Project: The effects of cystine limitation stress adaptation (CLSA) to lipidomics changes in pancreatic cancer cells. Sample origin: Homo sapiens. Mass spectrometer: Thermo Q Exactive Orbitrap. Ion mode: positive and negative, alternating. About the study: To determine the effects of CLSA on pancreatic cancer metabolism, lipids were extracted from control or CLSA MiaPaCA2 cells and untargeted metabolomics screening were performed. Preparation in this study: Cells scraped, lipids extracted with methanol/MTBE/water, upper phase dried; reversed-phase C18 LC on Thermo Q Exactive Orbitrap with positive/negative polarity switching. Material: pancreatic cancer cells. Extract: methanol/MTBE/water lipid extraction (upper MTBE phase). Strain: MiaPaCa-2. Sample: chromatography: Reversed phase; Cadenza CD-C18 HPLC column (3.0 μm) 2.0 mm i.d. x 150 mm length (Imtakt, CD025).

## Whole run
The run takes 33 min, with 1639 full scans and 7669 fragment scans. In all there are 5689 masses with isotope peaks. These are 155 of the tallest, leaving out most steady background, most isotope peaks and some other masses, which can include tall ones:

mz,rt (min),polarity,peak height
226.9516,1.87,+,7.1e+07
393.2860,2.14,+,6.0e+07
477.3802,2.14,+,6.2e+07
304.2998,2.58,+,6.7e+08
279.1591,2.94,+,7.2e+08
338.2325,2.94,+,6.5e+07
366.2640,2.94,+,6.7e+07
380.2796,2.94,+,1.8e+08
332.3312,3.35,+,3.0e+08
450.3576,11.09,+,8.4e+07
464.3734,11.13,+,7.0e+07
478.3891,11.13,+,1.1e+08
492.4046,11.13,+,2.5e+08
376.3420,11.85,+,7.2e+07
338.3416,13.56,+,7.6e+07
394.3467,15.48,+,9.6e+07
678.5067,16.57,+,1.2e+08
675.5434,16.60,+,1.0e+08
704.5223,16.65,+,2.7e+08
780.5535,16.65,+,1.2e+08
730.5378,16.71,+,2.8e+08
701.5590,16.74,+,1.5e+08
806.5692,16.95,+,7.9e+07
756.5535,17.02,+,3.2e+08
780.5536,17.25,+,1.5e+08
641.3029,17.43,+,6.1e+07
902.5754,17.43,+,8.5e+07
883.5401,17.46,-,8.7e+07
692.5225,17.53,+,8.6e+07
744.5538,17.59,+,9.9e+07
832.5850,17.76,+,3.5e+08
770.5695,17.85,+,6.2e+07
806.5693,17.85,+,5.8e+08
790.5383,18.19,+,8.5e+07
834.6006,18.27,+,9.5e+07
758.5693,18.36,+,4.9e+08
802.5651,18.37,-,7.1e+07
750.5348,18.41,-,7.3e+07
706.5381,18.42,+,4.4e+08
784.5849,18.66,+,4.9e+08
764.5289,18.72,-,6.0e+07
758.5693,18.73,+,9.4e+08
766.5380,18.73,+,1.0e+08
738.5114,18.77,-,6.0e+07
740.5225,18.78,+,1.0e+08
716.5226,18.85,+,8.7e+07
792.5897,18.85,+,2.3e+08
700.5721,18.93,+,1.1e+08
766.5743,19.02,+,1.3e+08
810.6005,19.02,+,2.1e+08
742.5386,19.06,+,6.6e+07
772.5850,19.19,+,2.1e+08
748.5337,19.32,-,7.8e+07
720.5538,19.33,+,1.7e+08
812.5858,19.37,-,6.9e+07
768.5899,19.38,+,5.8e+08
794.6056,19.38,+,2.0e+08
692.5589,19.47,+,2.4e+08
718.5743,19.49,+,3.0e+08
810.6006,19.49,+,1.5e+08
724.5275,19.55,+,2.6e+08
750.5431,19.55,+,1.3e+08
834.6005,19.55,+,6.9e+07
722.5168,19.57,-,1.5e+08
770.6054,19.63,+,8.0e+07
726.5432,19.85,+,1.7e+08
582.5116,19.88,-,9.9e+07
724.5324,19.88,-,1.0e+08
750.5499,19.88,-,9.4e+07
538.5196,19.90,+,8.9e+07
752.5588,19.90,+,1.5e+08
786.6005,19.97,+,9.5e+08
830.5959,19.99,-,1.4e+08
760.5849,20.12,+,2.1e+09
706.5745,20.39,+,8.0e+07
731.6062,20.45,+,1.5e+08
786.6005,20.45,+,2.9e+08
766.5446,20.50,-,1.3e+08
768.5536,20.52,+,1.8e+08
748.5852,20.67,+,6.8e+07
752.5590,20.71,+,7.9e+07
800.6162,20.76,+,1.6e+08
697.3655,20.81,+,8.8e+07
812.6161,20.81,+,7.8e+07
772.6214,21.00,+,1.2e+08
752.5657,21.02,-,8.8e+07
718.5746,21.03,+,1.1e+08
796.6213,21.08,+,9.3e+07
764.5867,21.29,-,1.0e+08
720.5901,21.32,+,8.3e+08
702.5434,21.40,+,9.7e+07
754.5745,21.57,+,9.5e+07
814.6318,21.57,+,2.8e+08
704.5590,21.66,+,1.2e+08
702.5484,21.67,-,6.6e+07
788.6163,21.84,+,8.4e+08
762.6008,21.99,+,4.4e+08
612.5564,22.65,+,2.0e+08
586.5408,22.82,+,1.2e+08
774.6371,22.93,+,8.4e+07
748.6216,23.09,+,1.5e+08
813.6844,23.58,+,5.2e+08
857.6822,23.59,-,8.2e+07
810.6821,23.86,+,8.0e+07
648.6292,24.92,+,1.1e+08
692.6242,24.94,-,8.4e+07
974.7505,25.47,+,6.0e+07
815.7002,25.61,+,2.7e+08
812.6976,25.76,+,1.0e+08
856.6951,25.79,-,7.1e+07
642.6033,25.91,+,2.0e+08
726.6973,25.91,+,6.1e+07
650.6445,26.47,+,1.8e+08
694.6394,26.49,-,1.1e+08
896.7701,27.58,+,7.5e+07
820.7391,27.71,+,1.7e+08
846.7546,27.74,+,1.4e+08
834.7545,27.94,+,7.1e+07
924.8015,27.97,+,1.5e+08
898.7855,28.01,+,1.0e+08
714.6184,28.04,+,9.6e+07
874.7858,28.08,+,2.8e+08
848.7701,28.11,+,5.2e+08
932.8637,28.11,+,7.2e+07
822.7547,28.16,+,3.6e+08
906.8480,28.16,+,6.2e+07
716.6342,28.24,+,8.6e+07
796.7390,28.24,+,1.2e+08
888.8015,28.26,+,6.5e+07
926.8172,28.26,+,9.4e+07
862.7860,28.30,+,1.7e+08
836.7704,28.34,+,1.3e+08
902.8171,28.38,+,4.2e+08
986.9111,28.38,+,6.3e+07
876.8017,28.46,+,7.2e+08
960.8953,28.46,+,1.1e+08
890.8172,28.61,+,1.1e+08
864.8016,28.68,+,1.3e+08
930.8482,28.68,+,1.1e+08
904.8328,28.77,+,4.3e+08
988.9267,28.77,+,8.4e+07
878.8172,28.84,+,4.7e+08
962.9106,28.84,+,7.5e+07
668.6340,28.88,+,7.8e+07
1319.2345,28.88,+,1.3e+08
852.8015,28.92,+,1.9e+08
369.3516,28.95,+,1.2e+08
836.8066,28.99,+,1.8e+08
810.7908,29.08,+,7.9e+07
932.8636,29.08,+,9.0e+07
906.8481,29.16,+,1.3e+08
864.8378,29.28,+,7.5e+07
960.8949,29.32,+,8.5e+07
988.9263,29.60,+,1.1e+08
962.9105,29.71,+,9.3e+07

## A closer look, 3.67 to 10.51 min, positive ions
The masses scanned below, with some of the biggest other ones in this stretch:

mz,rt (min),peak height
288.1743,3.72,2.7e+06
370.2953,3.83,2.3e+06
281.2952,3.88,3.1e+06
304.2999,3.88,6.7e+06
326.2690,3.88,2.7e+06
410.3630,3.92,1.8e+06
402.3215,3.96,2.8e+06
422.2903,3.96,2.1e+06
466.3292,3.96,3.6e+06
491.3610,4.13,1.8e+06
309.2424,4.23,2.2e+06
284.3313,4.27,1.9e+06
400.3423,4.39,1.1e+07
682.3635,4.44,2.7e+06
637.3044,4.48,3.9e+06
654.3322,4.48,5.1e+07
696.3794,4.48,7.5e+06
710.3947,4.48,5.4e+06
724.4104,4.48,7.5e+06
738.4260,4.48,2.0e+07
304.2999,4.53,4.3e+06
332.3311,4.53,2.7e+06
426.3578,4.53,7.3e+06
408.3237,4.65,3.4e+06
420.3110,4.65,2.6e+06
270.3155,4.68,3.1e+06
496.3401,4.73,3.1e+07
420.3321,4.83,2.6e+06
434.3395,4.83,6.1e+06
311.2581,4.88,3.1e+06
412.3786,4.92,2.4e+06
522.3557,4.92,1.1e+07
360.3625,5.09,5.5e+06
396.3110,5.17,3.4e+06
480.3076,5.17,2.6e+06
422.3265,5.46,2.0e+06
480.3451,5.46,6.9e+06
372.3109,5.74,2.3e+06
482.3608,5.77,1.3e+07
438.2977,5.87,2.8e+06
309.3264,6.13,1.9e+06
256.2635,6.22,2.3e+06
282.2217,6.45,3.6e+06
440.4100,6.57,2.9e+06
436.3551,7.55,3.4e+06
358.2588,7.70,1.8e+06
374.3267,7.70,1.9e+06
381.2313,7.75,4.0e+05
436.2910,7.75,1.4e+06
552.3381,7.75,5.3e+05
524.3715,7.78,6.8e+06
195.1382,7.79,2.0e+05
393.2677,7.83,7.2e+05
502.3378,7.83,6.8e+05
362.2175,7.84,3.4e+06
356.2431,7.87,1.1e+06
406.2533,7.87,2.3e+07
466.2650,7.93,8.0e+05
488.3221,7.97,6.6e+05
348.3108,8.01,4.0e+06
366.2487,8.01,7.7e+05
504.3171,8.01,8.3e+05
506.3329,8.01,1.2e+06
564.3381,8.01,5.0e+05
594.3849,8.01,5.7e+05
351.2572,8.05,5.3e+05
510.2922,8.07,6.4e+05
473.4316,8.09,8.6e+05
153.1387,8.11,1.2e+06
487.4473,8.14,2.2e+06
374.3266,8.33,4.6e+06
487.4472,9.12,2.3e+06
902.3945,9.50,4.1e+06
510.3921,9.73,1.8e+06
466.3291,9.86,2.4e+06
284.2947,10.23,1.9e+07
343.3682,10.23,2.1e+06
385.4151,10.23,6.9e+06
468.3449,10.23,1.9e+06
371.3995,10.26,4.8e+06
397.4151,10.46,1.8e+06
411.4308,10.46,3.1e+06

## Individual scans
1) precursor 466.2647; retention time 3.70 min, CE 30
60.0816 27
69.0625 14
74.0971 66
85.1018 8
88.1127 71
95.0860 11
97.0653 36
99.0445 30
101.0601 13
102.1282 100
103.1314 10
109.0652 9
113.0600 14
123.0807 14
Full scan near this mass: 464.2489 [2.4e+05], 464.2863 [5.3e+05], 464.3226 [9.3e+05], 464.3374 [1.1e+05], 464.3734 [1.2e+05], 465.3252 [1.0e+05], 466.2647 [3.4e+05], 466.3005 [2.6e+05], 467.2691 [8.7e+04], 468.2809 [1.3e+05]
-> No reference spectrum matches. Tentative formulas, best first: C21H40NO10+ 0.83. If C21H40NO10+: assigned product ions: 123.0807 C8H11O+, 113.0600 C6H9O2+, 109.0652 C7H9O+, 101.0601 C5H9O2+, 99.0445 C5H7O2+, 97.0653 C6H9O+, 95.0860 C7H11+, 85.1018 C6H13+.

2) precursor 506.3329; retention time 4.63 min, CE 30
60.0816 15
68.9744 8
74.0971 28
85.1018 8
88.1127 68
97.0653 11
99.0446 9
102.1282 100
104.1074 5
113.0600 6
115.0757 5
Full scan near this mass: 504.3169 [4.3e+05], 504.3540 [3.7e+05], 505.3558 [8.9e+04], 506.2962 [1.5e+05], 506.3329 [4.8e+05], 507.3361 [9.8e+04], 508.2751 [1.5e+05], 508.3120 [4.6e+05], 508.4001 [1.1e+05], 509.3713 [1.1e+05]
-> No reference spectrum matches. Tentative formulas, best first: C25H48NO9+ 0.86. If C25H48NO9+: fragments: 115.0757 C6H11O2+, 113.0600 C6H9O2+, 99.0446 C5H7O2+, 97.0653 C6H9O+, 85.1018 C6H13+.

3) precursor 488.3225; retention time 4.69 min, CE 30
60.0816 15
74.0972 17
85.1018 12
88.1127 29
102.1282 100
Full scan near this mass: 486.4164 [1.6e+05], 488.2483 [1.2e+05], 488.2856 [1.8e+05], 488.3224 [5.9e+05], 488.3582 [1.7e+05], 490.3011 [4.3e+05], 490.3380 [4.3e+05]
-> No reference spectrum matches. Tentative formulas, best first: C25H46NO8+ 0.84. Fragments with one fitting formula: 102.1282 C6H16N+, 88.1127 C5H14N+, 85.1018 C6H13+, 74.0972 C4H12N+, 60.0816 C3H10N+.

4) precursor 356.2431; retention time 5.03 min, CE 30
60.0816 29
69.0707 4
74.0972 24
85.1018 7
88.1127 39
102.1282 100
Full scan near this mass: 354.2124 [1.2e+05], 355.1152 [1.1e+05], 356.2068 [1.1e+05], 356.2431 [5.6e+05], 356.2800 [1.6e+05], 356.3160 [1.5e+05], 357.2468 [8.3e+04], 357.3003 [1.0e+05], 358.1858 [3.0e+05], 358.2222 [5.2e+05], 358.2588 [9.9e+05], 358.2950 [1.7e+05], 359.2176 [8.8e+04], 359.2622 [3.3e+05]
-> Tentative composition C19H34NO5+. Estimated probability 0.87.
Peak formulas, by exact mass:
- 60.0816 = C3H10N+
- 69.0707 = C5H9+
- 74.0972 = C4H12N+
- 85.1018 = C6H13+
- 88.1127 = C5H14N+
- 102.1282 = C6H16N+

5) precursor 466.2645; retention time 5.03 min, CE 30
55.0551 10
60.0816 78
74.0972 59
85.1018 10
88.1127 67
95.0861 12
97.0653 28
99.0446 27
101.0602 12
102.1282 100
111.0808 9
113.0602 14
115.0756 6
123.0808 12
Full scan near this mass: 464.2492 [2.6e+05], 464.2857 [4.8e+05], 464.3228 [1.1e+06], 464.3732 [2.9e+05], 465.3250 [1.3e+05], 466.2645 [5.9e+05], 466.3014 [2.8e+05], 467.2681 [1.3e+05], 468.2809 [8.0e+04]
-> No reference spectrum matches. Tentative formulas, best first: C21H40NO10+ 0.88; C25H40NO5S+ 0.09. If C21H40NO10+: fragment formulas: 123.0808 C8H11O+, 115.0756 C6H11O2+, 113.0602 C6H9O2+, 111.0808 C7H11O+, 101.0602 C5H9O2+, 99.0446 C5H7O2+, 97.0653 C6H9O+, 95.0861 C7H11+, 85.1018 C6H13+, 55.0551 C4H7+.

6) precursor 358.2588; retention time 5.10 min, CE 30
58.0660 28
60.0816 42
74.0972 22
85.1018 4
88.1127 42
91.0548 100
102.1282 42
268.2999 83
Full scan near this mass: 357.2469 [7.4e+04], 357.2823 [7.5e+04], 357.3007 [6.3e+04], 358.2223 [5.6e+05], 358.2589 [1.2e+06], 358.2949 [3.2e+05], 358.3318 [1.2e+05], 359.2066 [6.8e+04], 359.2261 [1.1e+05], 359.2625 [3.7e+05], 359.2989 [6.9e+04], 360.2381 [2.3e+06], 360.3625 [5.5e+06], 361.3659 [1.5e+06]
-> Tentative composition C19H36NO5+. Estimated probability 0.53.
Peak formulas, by exact mass:
- 85.1018 = C6H13+
- 91.0548 = C7H7+

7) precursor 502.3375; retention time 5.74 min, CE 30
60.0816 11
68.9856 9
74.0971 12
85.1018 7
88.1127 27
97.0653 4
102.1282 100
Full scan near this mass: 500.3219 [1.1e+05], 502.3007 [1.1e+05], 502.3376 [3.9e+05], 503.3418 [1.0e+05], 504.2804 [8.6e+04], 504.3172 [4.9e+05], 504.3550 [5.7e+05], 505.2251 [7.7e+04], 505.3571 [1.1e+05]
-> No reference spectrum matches. Tentative formulas, best first: C26H48NO8+ 0.90. If C26H48NO8+: fragment formulas: 102.1282 C6H16N+, 97.0653 C6H9O+, 88.1127 C5H14N+, 85.1018 C6H13+, 74.0971 C4H12N+, 60.0816 C3H10N+.

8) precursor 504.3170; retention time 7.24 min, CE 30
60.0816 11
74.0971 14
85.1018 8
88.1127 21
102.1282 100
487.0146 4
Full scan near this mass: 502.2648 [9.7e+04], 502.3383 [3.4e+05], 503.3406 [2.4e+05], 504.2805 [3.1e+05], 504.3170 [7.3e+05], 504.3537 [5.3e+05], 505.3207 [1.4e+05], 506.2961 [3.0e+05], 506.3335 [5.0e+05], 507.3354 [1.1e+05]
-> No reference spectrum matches. Tentative formulas, best first: C25H46NO9+ 0.86. Fragments with one fitting formula: 102.1282 C6H16N+, 88.1127 C5H14N+, 85.1018 C6H13+, 74.0971 C4H12N+, 60.0816 C3H10N+. The spectrum may be mixed.

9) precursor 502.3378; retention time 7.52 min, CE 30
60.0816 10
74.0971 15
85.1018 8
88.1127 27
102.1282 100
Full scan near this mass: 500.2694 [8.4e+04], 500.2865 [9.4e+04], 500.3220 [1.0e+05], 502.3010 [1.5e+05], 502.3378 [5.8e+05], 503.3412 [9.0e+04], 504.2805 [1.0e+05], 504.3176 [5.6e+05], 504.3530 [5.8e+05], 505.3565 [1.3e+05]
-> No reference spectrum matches. Tentative formulas, best first: C26H48NO8+ 0.87. If C26H48NO8+: assigned ions: 102.1282 C6H16N+, 88.1127 C5H14N+, 85.1018 C6H13+, 74.0971 C4H12N+, 60.0816 C3H10N+.

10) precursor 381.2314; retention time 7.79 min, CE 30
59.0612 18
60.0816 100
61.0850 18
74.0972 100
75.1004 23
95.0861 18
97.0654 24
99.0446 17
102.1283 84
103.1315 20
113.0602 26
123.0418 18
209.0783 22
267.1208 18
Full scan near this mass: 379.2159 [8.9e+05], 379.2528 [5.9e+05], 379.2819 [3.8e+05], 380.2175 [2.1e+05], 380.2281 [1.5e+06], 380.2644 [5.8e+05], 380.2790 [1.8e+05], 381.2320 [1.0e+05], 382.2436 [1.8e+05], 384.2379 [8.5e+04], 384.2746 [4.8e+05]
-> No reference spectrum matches. Formula: undetermined. Fragments with one fitting formula: 113.0602 C6H9O2+, 102.1283 C6H16N+, 99.0446 C5H7O2+, 97.0654 C6H9O+, 95.0861 C7H11+, 74.0972 C4H12N+, 60.0816 C3H10N+, 59.0612 C2H7N2+.

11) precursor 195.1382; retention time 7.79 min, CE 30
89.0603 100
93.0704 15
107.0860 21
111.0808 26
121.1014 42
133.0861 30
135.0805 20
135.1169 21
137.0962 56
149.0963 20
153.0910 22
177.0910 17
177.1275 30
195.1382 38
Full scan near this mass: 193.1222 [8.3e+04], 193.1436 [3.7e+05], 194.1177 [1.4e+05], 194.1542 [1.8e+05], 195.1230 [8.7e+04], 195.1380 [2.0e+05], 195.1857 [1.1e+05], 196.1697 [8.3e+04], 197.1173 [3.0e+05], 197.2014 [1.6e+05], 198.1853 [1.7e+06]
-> Likely formula C12H18O2 ([M+H]+, ion C12H19O2+). Estimated probability 0.85. The spectrum may be mixed.
Peak formulas, by exact mass:
- 93.0704 = C7H9+
- 107.0860 = C8H11+
- 111.0808 = C7H11O+
- 121.1014 = C9H13+
- 135.0805 = C9H11O+
- 135.1169 = C10H15+
- 137.0962 = C9H13O+
- 149.0963 = C10H13O+
- 153.0910 = C9H13O2+
- 177.1275 = C12H17O+
- 195.1382 = precursor

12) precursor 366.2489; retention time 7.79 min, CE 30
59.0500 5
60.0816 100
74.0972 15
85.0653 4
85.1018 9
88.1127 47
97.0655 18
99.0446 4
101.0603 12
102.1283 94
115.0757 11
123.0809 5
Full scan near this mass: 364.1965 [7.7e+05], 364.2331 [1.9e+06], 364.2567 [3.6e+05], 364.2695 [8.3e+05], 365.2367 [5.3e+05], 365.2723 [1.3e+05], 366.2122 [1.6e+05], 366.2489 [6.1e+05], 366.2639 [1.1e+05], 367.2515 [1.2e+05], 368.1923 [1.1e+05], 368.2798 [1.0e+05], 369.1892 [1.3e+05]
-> Tentative composition C17H36NO7+. Estimated probability 0.79.
Peak formulas, by exact mass:
- 59.0500 = C3H7O+
- 85.0653 = C5H9O+
- 85.1018 = C6H13+
- 97.0655 = C6H9O+
- 99.0446 = C5H7O2+
- 101.0603 = C5H9O2+
- 115.0757 = C6H11O2+
- 123.0809 = C8H11O+

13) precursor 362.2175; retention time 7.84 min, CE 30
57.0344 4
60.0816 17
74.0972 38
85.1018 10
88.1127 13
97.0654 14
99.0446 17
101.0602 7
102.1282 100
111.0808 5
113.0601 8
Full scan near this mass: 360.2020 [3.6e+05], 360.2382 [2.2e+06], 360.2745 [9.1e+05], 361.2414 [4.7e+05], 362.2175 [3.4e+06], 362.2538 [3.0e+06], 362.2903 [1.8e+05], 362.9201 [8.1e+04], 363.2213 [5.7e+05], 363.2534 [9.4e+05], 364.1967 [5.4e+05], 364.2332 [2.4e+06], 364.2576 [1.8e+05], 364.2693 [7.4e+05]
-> Tentative composition C17H32NO7+. Estimated probability 0.88.
Peak formulas, by exact mass:
- 57.0344 = C3H5O+
- 85.1018 = C6H13+
- 97.0654 = C6H9O+
- 99.0446 = C5H7O2+
- 101.0602 = C5H9O2+
- 111.0808 = C7H11O+
- 113.0601 = C6H9O2+

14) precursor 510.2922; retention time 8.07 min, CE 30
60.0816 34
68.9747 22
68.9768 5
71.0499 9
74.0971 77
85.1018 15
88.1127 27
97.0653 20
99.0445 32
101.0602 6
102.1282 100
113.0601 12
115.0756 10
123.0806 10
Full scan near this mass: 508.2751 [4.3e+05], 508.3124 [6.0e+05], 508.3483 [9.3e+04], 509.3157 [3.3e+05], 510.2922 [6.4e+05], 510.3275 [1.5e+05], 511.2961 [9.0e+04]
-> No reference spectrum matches. Tentative formulas, best first: C23H44NO11+ 0.74. If C23H44NO11+: fragments: 123.0806 C8H11O+, 115.0756 C6H11O2+, 113.0601 C6H9O2+, 101.0602 C5H9O2+, 99.0445 C5H7O2+, 97.0653 C6H9O+, 85.1018 C6H13+, 71.0499 C4H7O+.

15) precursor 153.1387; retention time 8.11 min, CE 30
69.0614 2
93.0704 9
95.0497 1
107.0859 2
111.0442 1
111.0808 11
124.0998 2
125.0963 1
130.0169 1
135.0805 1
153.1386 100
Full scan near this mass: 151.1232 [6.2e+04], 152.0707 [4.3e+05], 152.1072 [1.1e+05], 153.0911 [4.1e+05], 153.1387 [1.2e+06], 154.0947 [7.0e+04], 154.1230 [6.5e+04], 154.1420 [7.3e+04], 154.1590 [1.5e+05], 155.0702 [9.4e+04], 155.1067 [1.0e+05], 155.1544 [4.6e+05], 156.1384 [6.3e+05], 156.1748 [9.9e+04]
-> Tentative composition C9H17N2+.

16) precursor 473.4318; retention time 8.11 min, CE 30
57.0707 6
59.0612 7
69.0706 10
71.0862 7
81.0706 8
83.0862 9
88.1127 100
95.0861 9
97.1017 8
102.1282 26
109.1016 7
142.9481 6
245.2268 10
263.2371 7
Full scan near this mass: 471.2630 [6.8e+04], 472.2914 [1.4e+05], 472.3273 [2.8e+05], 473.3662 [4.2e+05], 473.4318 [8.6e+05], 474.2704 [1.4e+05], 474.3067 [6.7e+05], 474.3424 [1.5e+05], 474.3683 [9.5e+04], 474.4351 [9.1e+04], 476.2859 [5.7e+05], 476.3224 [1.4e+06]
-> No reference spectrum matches. Tentative formulas, best first: C27H57N2O4+ 0.73. If C27H57N2O4+: fragments: 245.2268 C18H29+, 109.1016 C8H13+, 102.1282 C6H16N+, 97.1017 C7H13+, 95.0861 C7H11+, 88.1127 C5H14N+, 83.0862 C6H11+, 81.0706 C6H9+, 71.0862 C5H11+, 69.0706 C5H9+, 59.0612 C2H7N2+, 57.0707 C4H9+.

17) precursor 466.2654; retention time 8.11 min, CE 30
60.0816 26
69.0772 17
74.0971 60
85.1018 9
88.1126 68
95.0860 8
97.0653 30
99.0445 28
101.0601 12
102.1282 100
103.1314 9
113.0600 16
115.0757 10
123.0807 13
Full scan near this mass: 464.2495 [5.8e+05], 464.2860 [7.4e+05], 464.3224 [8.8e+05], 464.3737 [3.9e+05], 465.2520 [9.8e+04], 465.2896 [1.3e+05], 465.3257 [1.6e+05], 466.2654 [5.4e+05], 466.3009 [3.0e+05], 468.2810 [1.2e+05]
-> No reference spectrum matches. Tentative formulas, best first: C21H40NO10+ 0.78. If C21H40NO10+: assigned ions: 123.0807 C8H11O+, 115.0757 C6H11O2+, 113.0600 C6H9O2+, 101.0601 C5H9O2+, 99.0445 C5H7O2+, 97.0653 C6H9O+, 95.0860 C7H11+, 85.1018 C6H13+.

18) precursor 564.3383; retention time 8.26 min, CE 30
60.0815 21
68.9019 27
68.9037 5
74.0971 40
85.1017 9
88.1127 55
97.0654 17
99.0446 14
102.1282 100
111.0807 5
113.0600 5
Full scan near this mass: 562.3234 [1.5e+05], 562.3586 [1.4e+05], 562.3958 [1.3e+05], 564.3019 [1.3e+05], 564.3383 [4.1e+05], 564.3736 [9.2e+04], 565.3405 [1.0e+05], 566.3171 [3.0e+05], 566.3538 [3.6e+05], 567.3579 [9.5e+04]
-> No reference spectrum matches. Tentative formulas, best first: C27H50NO11+ 0.73. If C27H50NO11+: assigned product ions: 113.0600 C6H9O2+, 111.0807 C7H11O+, 99.0446 C5H7O2+, 97.0654 C6H9O+, 85.1017 C6H13+.

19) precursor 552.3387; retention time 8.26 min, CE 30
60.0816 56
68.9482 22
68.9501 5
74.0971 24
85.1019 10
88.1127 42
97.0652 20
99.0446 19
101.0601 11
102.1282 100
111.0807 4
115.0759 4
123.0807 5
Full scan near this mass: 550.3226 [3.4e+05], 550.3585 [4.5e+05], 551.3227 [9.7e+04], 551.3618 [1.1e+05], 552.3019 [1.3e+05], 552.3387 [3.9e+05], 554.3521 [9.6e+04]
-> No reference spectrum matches. Tentative formulas, best first: C26H50NO11+ 0.64. If C26H50NO11+: assigned product ions: 123.0807 C8H11O+, 115.0759 C6H11O2+, 111.0807 C7H11O+, 101.0601 C5H9O2+, 99.0446 C5H7O2+, 97.0652 C6H9O+, 85.1019 C6H13+.

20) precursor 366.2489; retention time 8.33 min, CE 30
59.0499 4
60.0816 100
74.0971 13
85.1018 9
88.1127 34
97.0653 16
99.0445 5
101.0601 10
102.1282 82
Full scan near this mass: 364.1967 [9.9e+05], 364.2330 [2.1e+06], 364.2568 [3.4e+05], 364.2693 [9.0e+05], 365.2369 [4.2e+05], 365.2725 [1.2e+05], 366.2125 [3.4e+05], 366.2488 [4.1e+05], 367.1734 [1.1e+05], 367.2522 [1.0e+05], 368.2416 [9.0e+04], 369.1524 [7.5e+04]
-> Tentative composition C17H36NO7+. Estimated probability 0.79.
Peak formulas, by exact mass:
- 59.0499 = C3H7O+
- 85.1018 = C6H13+
- 97.0653 = C6H9O+
- 99.0445 = C5H7O2+
- 101.0601 = C5H9O2+

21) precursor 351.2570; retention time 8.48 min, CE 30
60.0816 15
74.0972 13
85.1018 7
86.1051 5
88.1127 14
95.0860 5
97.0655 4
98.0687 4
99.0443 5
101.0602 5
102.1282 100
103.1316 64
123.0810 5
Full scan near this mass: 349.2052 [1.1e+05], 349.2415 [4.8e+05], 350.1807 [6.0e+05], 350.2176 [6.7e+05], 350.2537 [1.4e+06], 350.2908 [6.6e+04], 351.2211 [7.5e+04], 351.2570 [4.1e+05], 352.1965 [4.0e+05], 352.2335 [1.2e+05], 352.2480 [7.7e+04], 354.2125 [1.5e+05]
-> Tentative composition C17H36NO6+. The selected precursor is its M+1 isotope peak. Estimated probability 0.72.

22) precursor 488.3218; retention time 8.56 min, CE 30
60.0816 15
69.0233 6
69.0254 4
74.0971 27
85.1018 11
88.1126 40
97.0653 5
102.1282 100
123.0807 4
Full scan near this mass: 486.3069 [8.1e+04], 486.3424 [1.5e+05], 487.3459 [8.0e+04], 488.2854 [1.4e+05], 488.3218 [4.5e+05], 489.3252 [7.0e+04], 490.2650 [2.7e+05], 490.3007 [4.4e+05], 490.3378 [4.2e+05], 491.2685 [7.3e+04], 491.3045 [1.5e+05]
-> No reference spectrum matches. Tentative formulas, best first: C25H46NO8+ 0.88. If C25H46NO8+: fragment formulas: 123.0807 C8H11O+, 97.0653 C6H9O+, 85.1018 C6H13+.

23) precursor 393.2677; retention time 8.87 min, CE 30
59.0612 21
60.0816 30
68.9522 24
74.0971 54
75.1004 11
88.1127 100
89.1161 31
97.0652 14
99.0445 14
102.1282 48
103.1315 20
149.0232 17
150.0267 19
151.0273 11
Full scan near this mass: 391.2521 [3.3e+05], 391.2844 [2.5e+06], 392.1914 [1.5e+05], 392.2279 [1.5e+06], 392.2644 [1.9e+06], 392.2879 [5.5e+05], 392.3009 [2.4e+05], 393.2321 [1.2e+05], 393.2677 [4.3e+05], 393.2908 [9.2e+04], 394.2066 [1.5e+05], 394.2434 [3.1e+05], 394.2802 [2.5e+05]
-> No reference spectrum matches. Formula: undetermined. Fragments with one fitting formula: 102.1282 C6H16N+, 99.0445 C5H7O2+, 97.0652 C6H9O+, 88.1127 C5H14N+, 74.0971 C4H12N+, 60.0816 C3H10N+, 59.0612 C2H7N2+.

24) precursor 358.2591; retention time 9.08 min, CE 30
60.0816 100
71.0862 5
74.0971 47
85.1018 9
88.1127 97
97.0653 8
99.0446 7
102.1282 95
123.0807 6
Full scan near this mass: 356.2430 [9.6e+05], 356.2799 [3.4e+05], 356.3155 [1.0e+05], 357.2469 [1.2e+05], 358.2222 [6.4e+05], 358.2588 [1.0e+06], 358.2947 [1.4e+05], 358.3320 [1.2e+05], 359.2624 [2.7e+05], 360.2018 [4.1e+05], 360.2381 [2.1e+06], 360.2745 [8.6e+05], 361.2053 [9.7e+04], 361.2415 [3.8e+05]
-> Tentative composition C19H36NO5+. Estimated probability 0.79.
Peak formulas, by exact mass:
- 60.0816 = C3H10N+
- 71.0862 = C5H11+
- 74.0971 = C4H12N+
- 85.1018 = C6H13+
- 88.1127 = C5H14N+
- 97.0653 = C6H9O+
- 99.0446 = C5H7O2+
- 102.1282 = C6H16N+
- 123.0807 = C8H11O+

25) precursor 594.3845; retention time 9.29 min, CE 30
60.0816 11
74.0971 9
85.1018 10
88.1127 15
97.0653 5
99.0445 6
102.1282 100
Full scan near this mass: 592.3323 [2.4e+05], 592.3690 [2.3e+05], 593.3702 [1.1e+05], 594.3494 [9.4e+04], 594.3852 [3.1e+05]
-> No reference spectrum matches. Tentative formulas, best first: C29H56NO11+ 0.61. If C29H56NO11+: fragment formulas: 99.0445 C5H7O2+, 97.0653 C6H9O+, 85.1018 C6H13+.

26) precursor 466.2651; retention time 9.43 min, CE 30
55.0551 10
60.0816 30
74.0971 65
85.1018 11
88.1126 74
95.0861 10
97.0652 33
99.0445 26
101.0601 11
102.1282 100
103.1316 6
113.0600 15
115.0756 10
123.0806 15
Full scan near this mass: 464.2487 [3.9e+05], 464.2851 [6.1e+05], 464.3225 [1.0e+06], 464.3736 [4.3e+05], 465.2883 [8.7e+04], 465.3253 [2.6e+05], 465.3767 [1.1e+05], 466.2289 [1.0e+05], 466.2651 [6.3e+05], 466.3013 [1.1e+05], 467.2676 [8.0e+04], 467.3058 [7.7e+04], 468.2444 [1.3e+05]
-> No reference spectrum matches. Tentative formulas, best first: C21H40NO10+ 0.86. If C21H40NO10+: assigned product ions: 123.0806 C8H11O+, 115.0756 C6H11O2+, 113.0600 C6H9O2+, 101.0601 C5H9O2+, 99.0445 C5H7O2+, 97.0652 C6H9O+, 95.0861 C7H11+, 85.1018 C6H13+, 55.0551 C4H7+.

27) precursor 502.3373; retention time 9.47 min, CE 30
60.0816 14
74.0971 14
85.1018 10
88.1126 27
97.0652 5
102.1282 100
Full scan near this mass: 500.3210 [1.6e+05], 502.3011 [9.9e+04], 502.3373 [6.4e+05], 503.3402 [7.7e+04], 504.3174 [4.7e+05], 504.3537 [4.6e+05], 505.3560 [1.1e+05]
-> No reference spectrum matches. Tentative formulas, best first: C26H48NO8+ 0.84. If C26H48NO8+: assigned ions: 102.1282 C6H16N+, 97.0652 C6H9O+, 88.1126 C5H14N+, 85.1018 C6H13+, 74.0971 C4H12N+, 60.0816 C3H10N+.

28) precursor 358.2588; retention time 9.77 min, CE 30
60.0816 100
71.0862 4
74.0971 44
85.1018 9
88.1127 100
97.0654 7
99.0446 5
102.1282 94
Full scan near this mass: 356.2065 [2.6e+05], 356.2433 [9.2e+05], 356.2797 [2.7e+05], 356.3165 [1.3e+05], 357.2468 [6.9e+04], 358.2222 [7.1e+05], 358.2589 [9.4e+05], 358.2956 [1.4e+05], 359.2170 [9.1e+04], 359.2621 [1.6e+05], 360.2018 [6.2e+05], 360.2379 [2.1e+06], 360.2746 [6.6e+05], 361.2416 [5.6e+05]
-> Tentative composition C19H36NO5+. Estimated probability 0.79.
Peak formulas, by exact mass:
- 60.0816 = C3H10N+
- 71.0862 = C5H11+
- 74.0971 = C4H12N+
- 85.1018 = C6H13+
- 88.1127 = C5H14N+
- 97.0654 = C6H9O+
- 99.0446 = C5H7O2+
- 102.1282 = C6H16N+

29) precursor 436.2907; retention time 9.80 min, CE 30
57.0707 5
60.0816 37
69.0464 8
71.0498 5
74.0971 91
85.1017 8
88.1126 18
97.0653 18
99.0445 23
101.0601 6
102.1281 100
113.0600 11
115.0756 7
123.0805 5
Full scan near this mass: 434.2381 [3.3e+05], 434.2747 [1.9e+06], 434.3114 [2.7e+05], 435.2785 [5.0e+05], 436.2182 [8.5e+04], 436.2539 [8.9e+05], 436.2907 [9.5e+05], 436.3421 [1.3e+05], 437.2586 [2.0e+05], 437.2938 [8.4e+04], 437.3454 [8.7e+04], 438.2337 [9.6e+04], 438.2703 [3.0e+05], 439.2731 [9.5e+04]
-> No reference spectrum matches. Tentative formulas, best first: C21H42NO8+ 0.87. If C21H42NO8+: assigned ions: 123.0805 C8H11O+, 115.0756 C6H11O2+, 113.0600 C6H9O2+, 101.0601 C5H9O2+, 99.0445 C5H7O2+, 97.0653 C6H9O+, 85.1017 C6H13+, 71.0498 C4H7O+, 57.0707 C4H9+. The spectrum may be mixed.

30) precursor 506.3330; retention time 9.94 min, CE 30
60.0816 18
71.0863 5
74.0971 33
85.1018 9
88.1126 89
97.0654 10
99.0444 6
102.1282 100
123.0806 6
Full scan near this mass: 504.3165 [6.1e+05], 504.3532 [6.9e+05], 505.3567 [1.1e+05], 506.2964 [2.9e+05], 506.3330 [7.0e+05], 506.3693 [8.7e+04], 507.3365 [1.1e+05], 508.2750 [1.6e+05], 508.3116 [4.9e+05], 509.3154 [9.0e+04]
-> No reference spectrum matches. Tentative formulas, best first: C25H48NO9+ 0.84. If C25H48NO9+: assigned ions: 123.0806 C8H11O+, 99.0444 C5H7O2+, 97.0654 C6H9O+, 85.1018 C6H13+, 71.0863 C5H11+.

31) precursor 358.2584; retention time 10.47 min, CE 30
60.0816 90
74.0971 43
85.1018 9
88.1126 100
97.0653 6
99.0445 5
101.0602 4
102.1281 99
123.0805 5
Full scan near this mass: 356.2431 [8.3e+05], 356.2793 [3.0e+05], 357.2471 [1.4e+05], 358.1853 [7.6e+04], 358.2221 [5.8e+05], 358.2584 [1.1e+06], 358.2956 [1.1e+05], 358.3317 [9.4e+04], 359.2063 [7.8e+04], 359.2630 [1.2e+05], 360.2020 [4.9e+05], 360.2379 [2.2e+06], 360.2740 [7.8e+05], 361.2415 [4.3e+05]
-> Tentative composition C19H36NO5+. Estimated probability 0.79.
Peak formulas, by exact mass:
- 60.0816 = C3H10N+
- 74.0971 = C4H12N+
- 85.1018 = C6H13+
- 88.1126 = C5H14N+
- 97.0653 = C6H9O+
- 99.0445 = C5H7O2+
- 101.0602 = C5H9O2+
- 102.1281 = C6H16N+
- 123.0805 = C8H11O+

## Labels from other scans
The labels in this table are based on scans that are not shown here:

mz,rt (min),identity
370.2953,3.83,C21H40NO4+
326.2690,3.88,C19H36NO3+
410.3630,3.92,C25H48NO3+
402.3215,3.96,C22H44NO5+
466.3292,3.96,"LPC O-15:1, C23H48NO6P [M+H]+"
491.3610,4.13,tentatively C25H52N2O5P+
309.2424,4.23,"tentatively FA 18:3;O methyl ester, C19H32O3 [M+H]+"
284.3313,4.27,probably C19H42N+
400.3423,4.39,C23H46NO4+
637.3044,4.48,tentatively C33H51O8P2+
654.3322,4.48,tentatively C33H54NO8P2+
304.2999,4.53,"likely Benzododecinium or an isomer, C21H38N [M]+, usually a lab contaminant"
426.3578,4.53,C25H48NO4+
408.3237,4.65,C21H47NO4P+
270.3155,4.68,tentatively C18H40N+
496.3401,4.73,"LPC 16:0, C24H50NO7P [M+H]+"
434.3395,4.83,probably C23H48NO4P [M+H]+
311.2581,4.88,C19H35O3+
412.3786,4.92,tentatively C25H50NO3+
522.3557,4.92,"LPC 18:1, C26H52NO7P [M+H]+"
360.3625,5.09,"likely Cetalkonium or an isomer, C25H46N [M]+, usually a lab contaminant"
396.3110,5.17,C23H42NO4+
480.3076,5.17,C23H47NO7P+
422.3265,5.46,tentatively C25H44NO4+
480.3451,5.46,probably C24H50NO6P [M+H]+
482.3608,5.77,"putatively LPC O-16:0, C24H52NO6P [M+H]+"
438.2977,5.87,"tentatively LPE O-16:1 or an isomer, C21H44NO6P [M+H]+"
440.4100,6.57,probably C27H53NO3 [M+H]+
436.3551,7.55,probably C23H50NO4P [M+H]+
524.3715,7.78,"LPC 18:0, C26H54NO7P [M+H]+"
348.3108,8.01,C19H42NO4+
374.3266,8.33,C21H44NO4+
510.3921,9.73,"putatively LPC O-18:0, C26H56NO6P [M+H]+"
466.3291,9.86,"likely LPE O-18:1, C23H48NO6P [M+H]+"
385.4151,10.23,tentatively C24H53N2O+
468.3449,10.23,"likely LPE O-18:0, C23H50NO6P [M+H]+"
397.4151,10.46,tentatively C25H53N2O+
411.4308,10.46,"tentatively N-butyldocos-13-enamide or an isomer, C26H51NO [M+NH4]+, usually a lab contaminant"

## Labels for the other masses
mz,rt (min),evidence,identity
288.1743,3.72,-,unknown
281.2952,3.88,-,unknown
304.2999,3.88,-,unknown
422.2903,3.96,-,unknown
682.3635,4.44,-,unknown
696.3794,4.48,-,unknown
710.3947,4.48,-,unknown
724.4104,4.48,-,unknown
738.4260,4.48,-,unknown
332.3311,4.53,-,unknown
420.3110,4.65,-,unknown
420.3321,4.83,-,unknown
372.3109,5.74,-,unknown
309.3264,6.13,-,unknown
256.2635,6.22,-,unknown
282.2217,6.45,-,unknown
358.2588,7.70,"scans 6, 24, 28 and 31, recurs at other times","tentatively C19H36NO5+ (perhaps background, or a peak's tail)"
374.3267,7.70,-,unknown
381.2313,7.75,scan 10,unknown
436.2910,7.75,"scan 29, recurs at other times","unknown (perhaps background, or a peak's tail)"
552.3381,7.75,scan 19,unknown
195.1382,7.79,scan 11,probably C12H18O2 [M+H]+ (the spectrum may be mixed)
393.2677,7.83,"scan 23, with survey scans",probably an isotope peak of 392.2644
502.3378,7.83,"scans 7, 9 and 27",unknown
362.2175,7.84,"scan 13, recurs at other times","tentatively C17H32NO7+ (perhaps background, or a peak's tail)"
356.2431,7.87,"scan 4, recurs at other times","tentatively C19H34NO5+ (perhaps background, or a peak's tail)"
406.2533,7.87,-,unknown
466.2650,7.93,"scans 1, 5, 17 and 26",unknown
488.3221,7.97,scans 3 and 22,unknown
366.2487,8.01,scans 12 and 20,tentatively C17H36NO7+
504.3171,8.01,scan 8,unknown
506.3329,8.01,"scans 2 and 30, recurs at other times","unknown (perhaps background, or a peak's tail)"
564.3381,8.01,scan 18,unknown
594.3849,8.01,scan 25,unknown
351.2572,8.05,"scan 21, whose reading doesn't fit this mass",unknown
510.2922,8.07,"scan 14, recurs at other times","unknown (perhaps background, or a peak's tail)"
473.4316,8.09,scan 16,unknown
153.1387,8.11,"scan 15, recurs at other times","tentatively C9H17N2+ (perhaps background, or a peak's tail)"
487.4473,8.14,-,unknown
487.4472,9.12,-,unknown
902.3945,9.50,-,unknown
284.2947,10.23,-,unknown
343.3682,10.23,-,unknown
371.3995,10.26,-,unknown